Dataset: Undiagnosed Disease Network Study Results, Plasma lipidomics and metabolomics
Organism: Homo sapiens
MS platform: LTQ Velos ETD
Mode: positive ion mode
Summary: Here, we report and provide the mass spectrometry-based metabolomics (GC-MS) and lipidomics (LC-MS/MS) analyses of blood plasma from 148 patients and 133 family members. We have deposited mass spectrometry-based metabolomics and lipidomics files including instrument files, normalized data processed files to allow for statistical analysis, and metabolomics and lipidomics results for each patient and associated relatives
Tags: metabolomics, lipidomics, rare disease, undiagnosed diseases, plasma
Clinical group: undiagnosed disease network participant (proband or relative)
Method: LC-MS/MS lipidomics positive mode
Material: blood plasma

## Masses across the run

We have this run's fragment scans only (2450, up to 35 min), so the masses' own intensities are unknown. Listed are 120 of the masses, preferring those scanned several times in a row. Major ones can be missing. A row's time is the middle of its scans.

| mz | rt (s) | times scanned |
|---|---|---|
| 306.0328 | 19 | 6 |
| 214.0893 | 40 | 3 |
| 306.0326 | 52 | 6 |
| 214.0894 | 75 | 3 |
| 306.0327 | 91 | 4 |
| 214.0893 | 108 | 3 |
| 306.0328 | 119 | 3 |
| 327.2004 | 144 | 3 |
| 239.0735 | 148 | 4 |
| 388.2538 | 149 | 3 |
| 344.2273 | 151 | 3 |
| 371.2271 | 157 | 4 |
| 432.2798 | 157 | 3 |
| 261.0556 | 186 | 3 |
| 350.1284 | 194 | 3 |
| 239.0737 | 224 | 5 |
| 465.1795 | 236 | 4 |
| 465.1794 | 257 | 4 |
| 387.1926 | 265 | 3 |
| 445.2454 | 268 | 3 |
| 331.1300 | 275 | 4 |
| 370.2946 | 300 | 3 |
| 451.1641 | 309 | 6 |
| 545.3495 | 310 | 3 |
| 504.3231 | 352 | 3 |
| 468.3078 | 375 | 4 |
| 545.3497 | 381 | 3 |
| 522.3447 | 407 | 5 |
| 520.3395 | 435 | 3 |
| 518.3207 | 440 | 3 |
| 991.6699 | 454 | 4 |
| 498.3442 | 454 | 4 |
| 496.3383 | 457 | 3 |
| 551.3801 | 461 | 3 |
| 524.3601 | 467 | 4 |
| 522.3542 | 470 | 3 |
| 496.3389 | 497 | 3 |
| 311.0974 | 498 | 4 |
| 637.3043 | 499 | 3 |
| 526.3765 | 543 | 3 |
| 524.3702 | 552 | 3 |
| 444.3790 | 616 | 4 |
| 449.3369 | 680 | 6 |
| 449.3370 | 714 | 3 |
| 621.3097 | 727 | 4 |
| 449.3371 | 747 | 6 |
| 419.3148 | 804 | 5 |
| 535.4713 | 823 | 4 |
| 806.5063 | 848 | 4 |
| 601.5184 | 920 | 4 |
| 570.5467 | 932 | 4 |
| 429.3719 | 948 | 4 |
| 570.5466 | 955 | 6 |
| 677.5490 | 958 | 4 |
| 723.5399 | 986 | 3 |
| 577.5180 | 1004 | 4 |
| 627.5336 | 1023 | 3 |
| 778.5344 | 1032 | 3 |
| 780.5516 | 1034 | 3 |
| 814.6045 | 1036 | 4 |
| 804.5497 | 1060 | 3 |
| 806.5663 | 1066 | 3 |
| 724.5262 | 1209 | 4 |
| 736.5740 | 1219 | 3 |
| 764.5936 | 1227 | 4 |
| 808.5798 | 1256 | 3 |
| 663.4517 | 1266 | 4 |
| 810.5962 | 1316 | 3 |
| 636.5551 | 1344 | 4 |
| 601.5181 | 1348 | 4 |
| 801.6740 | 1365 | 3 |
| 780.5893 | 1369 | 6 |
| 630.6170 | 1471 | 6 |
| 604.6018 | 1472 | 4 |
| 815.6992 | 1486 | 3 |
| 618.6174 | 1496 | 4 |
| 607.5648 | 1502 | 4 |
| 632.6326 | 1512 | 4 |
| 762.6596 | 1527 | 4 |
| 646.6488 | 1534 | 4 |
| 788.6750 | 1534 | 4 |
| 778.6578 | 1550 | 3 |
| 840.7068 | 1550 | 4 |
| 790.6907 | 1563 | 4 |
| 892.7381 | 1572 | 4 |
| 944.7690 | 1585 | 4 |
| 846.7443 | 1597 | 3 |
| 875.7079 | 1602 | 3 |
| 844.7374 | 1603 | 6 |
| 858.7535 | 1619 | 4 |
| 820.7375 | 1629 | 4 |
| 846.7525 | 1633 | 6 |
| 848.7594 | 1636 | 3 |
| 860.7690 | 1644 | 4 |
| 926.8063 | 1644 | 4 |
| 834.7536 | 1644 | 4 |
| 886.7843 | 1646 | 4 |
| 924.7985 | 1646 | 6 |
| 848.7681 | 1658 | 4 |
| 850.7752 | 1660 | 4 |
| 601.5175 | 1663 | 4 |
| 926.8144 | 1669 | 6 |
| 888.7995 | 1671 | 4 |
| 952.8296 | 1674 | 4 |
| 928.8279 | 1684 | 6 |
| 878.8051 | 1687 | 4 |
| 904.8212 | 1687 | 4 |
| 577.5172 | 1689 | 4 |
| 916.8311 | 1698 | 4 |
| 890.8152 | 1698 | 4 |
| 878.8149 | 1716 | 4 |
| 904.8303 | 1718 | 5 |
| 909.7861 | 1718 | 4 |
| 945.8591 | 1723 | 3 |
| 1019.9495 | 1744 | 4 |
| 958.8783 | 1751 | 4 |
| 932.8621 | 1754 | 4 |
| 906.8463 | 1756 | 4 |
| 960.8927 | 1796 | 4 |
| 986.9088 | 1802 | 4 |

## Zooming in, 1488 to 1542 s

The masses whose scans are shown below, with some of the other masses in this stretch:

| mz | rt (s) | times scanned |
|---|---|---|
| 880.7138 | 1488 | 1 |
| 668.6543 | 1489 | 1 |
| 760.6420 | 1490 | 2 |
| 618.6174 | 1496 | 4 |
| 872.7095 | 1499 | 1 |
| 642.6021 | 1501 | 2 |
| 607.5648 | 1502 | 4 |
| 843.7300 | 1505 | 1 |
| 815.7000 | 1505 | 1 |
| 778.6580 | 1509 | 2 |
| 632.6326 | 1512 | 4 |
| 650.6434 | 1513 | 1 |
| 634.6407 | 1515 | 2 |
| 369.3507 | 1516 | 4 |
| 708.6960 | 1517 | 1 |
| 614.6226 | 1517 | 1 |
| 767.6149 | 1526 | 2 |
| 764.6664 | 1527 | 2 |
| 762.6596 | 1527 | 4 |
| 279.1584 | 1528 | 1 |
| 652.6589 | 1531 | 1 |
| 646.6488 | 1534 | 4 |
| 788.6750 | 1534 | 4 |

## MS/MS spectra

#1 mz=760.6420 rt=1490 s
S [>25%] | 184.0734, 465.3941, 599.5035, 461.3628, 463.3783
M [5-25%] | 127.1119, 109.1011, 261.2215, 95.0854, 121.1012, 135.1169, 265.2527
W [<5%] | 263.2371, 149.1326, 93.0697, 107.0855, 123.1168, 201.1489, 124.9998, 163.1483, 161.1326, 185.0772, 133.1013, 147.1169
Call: triacylglycerol; TG 44:4; C47H82O6; [M+NH4]+. Only the total of carbons and double bonds is known.
Peak assignments:
  599.5035 = C39H67O4+
  465.3941 = C29H53O4+
  463.3783 = C29H51O4+
  461.3628 = C29H49O4+
  265.2527 = C18H33O+
  263.2371 = C18H31O+
  261.2215 = C18H29O+
  135.1169 = C10H15+
  127.1119 = C8H15O+
  121.1012 = C9H13+
  109.1011 = C8H13+
  95.0854 = C7H11+

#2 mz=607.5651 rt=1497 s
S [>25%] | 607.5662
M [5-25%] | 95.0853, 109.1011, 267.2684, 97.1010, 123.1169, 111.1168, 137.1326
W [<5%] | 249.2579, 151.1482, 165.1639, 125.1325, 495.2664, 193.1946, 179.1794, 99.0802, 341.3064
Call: Ion formula C39H75O4+; adduct and structure open. Likely class: Glycerolipids.
Peak assignments:
  607.5662 = precursor
  267.2684 = C18H35O+
  249.2579 = C18H33+
  165.1639 = C12H21+
  151.1482 = C11H19+
  137.1326 = C10H17+
  125.1325 = C9H17+
  123.1169 = C9H15+
  111.1168 = C8H15+
  109.1011 = C8H13+
  97.1010 = C7H13+
  95.0853 = C7H11+

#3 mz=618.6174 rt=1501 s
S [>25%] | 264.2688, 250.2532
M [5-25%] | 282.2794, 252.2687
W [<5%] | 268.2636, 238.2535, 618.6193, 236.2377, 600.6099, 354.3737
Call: [M+H-H2O]+ of Cer 18:1;O2/23:0, C41H81NO3 (rule-based lipid annotation).
Peak assignments:
  618.6193 = precursor
  282.2794 = C18H36NO+
  268.2636 = C17H34NO+
  264.2688 = C18H34N+
  252.2687 = C17H34N+
  250.2532 = C17H32N+

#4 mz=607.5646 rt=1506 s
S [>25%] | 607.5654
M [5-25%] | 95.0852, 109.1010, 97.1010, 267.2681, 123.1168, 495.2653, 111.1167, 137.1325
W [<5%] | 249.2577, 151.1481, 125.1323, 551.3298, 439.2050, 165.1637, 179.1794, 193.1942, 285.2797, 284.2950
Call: Ion formula C39H75O4+; adduct and structure open. Likely class: Glycerolipids.
Peak assignments:
  607.5654 = precursor
  267.2681 = C18H35O+
  249.2577 = C18H33+
  179.1794 = C13H23+
  165.1637 = C12H21+
  151.1481 = C11H19+
  137.1325 = C10H17+
  125.1323 = C9H17+
  123.1168 = C9H15+
  111.1167 = C8H15+
  109.1010 = C8H13+
  97.1010 = C7H13+
  95.0852 = C7H11+

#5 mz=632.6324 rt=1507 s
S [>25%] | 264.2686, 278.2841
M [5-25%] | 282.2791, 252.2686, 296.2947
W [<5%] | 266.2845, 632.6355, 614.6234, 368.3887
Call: Level 3: Cer 42:1;O2 | C42H83NO3 | [M+H-H2O]+.
Peak assignments:
  632.6355 = precursor
  296.2947 = C19H38NO+
  282.2791 = C18H36NO+
  278.2841 = C19H36N+
  266.2845 = C18H36N+
  264.2686 = C18H34N+
  252.2686 = C17H34N+

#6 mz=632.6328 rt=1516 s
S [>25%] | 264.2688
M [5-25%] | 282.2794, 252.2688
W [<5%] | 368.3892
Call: Ion formula C42H82NO2+; adduct and structure open.
Peak assignments:
  282.2794 = C18H36NO+
  264.2688 = C18H34N+
  252.2688 = C17H34N+

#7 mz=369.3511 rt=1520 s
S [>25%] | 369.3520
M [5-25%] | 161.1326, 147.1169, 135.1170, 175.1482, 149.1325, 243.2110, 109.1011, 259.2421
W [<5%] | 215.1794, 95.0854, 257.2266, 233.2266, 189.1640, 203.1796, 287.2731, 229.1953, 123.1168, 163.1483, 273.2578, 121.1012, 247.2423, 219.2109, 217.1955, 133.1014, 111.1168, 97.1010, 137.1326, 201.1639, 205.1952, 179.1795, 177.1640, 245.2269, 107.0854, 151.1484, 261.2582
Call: Ion formula C27H45+; adduct and structure open. Likely class: Steroids and steroid derivatives.
Peak assignments:
  369.3520 = precursor
  287.2731 = C21H35+ (C6H10 lost)
  273.2578 = C20H33+ (C7H12 lost)
  261.2582 = C19H33+
  259.2421 = C19H31+
  257.2266 = C19H29+
  247.2423 = C18H31+
  245.2269 = C18H29+
  243.2110 = C18H27+
  233.2266 = C17H29+
  229.1953 = C17H25+
  219.2109 = C16H27+
  217.1955 = C16H25+
  215.1794 = C16H23+
  205.1952 = C15H25+
  203.1796 = C15H23+
  201.1639 = C15H21+
  189.1640 = C14H21+
  179.1795 = C13H23+
  177.1640 = C13H21+
  175.1482 = C13H19+
  163.1483 = C12H19+
  161.1326 = C12H17+
  151.1484 = C11H19+
  149.1325 = C11H17+
  147.1169 = C11H15+
  137.1326 = C10H17+
  135.1170 = C10H15+
  133.1014 = C10H13+
  123.1168 = C9H15+
  121.1012 = C9H13+
  111.1168 = C8H15+
  109.1011 = C8H13+
  107.0854 = C8H11+
  97.1010 = C7H13+
  95.0854 = C7H11+

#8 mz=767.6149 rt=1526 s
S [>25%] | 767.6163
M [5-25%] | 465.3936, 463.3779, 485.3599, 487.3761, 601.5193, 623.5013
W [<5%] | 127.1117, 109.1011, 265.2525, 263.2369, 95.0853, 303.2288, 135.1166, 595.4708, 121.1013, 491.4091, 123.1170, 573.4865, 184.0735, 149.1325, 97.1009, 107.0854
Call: Best ion formula, uncertain: C47H84NaO6+.
Peak assignments:
  767.6163 = precursor
  623.5013 = C39H68NaO4+
  601.5193 = C39H69O4+
  595.4708 = C37H64NaO4+
  491.4091 = C31H55O4+
  487.3761 = C29H52NaO4+
  485.3599 = C29H50NaO4+
  465.3936 = C29H53O4+
  463.3779 = C29H51O4+
  303.2288 = C18H32NaO2+
  265.2525 = C18H33O+
  263.2369 = C18H31O+
  135.1166 = C10H15+
  127.1117 = C8H15O+
  123.1170 = C9H15+
  121.1013 = C9H13+
  109.1011 = C8H13+
  95.0853 = C7H11+

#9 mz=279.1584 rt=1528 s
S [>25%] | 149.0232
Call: C16H23O4+; most likely C16H22O4 as [M+H]+. No structure assigned. Likely class: Benzene and substituted derivatives.
Ranked candidates for C16H22O4 [M+H]+:
  Dibutyl phthalate, CCCCOC(=O)c1ccccc1C(=O)OCCCC: 0.29
  Octyl hydrogen phthalate, CCCCCCCCOC(=O)c1ccccc1C(=O)O: 0.06
  Diisobutyl phthalate, CC(C)COC(=O)c1ccccc1C(=O)OCC(C)C: 0.06
  none of these: 0.59
Peak assignments:
  149.0232 = C8H5O3+

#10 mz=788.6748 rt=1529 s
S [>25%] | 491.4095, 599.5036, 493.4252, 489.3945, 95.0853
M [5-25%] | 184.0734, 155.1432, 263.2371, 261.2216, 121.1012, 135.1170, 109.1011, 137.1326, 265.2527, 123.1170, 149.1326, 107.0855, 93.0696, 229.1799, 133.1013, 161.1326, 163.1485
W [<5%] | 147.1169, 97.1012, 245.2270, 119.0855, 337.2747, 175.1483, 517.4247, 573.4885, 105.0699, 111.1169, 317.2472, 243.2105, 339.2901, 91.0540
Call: triacylglycerol; TG 46:4; C49H86O6; [M+NH4]+.
Peak assignments:
  599.5036 = C39H67O4+
  493.4252 = C31H57O4+
  491.4095 = C31H55O4+
  489.3945 = C31H53O4+
  265.2527 = C18H33O+
  263.2371 = C18H31O+
  261.2216 = C18H29O+
  245.2270 = C18H29+
  229.1799 = C13H25O3+
  163.1485 = C12H19+
  161.1326 = C12H17+
  155.1432 = C10H19O+
  149.1326 = C11H17+
  147.1169 = C11H15+
  137.1326 = C10H17+
  135.1170 = C10H15+
  133.1013 = C10H13+
  123.1170 = C9H15+
  121.1012 = C9H13+
  109.1011 = C8H13+
  107.0855 = C8H11+
  97.1012 = C7H13+
  95.0853 = C7H11+
  93.0696 = C7H9+

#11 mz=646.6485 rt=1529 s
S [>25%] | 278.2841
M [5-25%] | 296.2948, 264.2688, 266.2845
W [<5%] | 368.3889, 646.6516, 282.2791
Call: Ion formula C43H84NO2+; adduct and structure open. Likely class: Sphingolipids.
Peak assignments:
  646.6516 = precursor
  296.2948 = C19H38NO+
  278.2841 = C19H36N+
  266.2845 = C18H36N+
  264.2688 = C18H34N+

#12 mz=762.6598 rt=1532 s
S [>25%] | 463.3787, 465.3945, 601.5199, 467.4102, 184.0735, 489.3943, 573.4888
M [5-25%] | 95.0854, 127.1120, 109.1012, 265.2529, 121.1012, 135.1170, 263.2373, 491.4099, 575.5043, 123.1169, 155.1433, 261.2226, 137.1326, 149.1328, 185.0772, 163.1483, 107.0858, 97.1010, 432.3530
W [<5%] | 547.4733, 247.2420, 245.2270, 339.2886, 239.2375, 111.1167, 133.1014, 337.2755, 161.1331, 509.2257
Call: [M+NH4]+ of TG 44:3, C47H84O6 (rule-based lipid annotation).
Peak assignments:
  601.5199 = C39H69O4+
  575.5043 = C37H67O4+
  573.4888 = C37H65O4+
  547.4733 = C35H63O4+
  491.4099 = C31H55O4+
  489.3943 = C31H53O4+
  467.4102 = C29H55O4+
  465.3945 = C29H53O4+
  463.3787 = C29H51O4+
  339.2886 = C21H39O3+
  265.2529 = C18H33O+
  263.2373 = C18H31O+
  247.2420 = C18H31+
  245.2270 = C18H29+
  239.2375 = C16H31O+
  163.1483 = C12H19+
  161.1331 = C12H17+
  155.1433 = C10H19O+
  149.1328 = C11H17+
  137.1326 = C10H17+
  135.1170 = C10H15+
  133.1014 = C10H13+
  127.1120 = C8H15O+
  123.1169 = C9H15+
  121.1012 = C9H13+
  111.1167 = C8H15+
  109.1012 = C8H13+
  107.0858 = C8H11+
  97.1010 = C7H13+
  95.0854 = C7H11+

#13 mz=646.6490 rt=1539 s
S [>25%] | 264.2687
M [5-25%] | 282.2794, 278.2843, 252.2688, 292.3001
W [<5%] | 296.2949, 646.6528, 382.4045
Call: The fragments point to ceramide: Cer 18:1;O2/25:0, C43H85NO3, [M+H-H2O]+.
Peak assignments:
  646.6528 = precursor
  292.3001 = C20H38N+
  282.2794 = C18H36NO+
  278.2843 = C19H36N+
  264.2687 = C18H34N+
  252.2688 = C17H34N+

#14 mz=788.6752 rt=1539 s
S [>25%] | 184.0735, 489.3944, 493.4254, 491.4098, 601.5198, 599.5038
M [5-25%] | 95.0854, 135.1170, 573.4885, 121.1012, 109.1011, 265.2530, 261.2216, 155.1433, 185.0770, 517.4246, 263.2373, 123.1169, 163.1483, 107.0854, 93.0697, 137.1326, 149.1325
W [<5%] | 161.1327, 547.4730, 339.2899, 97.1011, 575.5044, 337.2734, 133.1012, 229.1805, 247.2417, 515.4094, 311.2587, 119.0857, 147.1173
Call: Lipid: TG 46:4 (C49H86O6, [M+NH4]+).
Peak assignments:
  601.5198 = C39H69O4+
  599.5038 = C39H67O4+
  575.5044 = C37H67O4+
  573.4885 = C37H65O4+
  547.4730 = C35H63O4+
  517.4246 = C33H57O4+
  493.4254 = C31H57O4+
  491.4098 = C31H55O4+
  489.3944 = C31H53O4+
  339.2899 = C21H39O3+
  337.2734 = C21H37O3+
  265.2530 = C18H33O+
  263.2373 = C18H31O+
  261.2216 = C18H29O+
  163.1483 = C12H19+
  161.1327 = C12H17+
  155.1433 = C10H19O+
  149.1325 = C11H17+
  137.1326 = C10H17+
  135.1170 = C10H15+
  123.1169 = C9H15+
  121.1012 = C9H13+
  109.1011 = C8H13+
  107.0854 = C8H11+
  97.1011 = C7H13+
  95.0854 = C7H11+
  93.0697 = C7H9+

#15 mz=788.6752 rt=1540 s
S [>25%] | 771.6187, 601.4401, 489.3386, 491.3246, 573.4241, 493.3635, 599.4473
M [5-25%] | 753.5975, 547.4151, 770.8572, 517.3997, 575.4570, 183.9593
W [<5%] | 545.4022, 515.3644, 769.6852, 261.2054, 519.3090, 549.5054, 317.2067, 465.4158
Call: Best ion formula, uncertain: C49H90NO6+. Some main peaks are unassigned, so the spectrum may be mixed.

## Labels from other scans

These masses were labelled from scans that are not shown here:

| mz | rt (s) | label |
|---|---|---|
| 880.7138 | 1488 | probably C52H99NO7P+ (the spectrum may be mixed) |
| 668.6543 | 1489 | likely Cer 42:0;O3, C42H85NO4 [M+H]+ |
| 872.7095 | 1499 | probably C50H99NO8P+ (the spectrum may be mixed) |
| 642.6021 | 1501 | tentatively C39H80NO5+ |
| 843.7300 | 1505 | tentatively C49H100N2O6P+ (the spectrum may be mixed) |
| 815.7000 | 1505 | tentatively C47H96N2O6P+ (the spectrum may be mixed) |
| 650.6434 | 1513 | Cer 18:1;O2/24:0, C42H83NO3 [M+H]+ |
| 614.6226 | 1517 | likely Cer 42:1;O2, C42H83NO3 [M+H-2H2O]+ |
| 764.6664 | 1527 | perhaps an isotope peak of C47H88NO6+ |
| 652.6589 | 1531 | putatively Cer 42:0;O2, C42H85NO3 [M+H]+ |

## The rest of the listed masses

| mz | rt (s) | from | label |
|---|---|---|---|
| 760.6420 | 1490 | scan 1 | TG 44:4, C47H82O6 [M+NH4]+ |
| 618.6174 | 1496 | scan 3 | Cer 18:1;O2/23:0, C41H81NO3 [M+H-H2O]+ |
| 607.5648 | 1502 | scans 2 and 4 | C39H75O4+ |
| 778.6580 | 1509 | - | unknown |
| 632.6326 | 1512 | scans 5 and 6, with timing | probably [M+H-H2O]+ of the molecule that gives 650.6434 (Cer 18:1;O2/24:0) |
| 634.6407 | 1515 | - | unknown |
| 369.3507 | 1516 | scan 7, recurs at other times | C27H45+ (perhaps background, or a peak's tail) |
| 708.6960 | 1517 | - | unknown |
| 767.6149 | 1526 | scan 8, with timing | probably [M+Na]+ of the molecule that gives 762.6596 (TG 44:3) |
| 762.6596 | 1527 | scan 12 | TG 44:3, C47H84O6 [M+NH4]+ |
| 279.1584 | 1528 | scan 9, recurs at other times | probably C16H22O4 [M+H]+ (perhaps background, or a peak's tail) |
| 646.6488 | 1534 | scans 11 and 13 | Cer 18:1;O2/25:0, C43H85NO3 [M+H-H2O]+ |
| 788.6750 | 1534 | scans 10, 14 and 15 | TG 46:4, C49H86O6 [M+NH4]+ |

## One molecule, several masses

- At 1513 s, 2 masses probably come from one molecule, Cer 18:1;O2/24:0 (C42H83NO3): 650.6434 [M+H]+ and 632.6326 [M+H-H2O]+.
- At 1527 s, 2 masses probably come from one molecule, TG 44:3 (C47H84O6): 762.6596 [M+NH4]+ and 767.6149 [M+Na]+.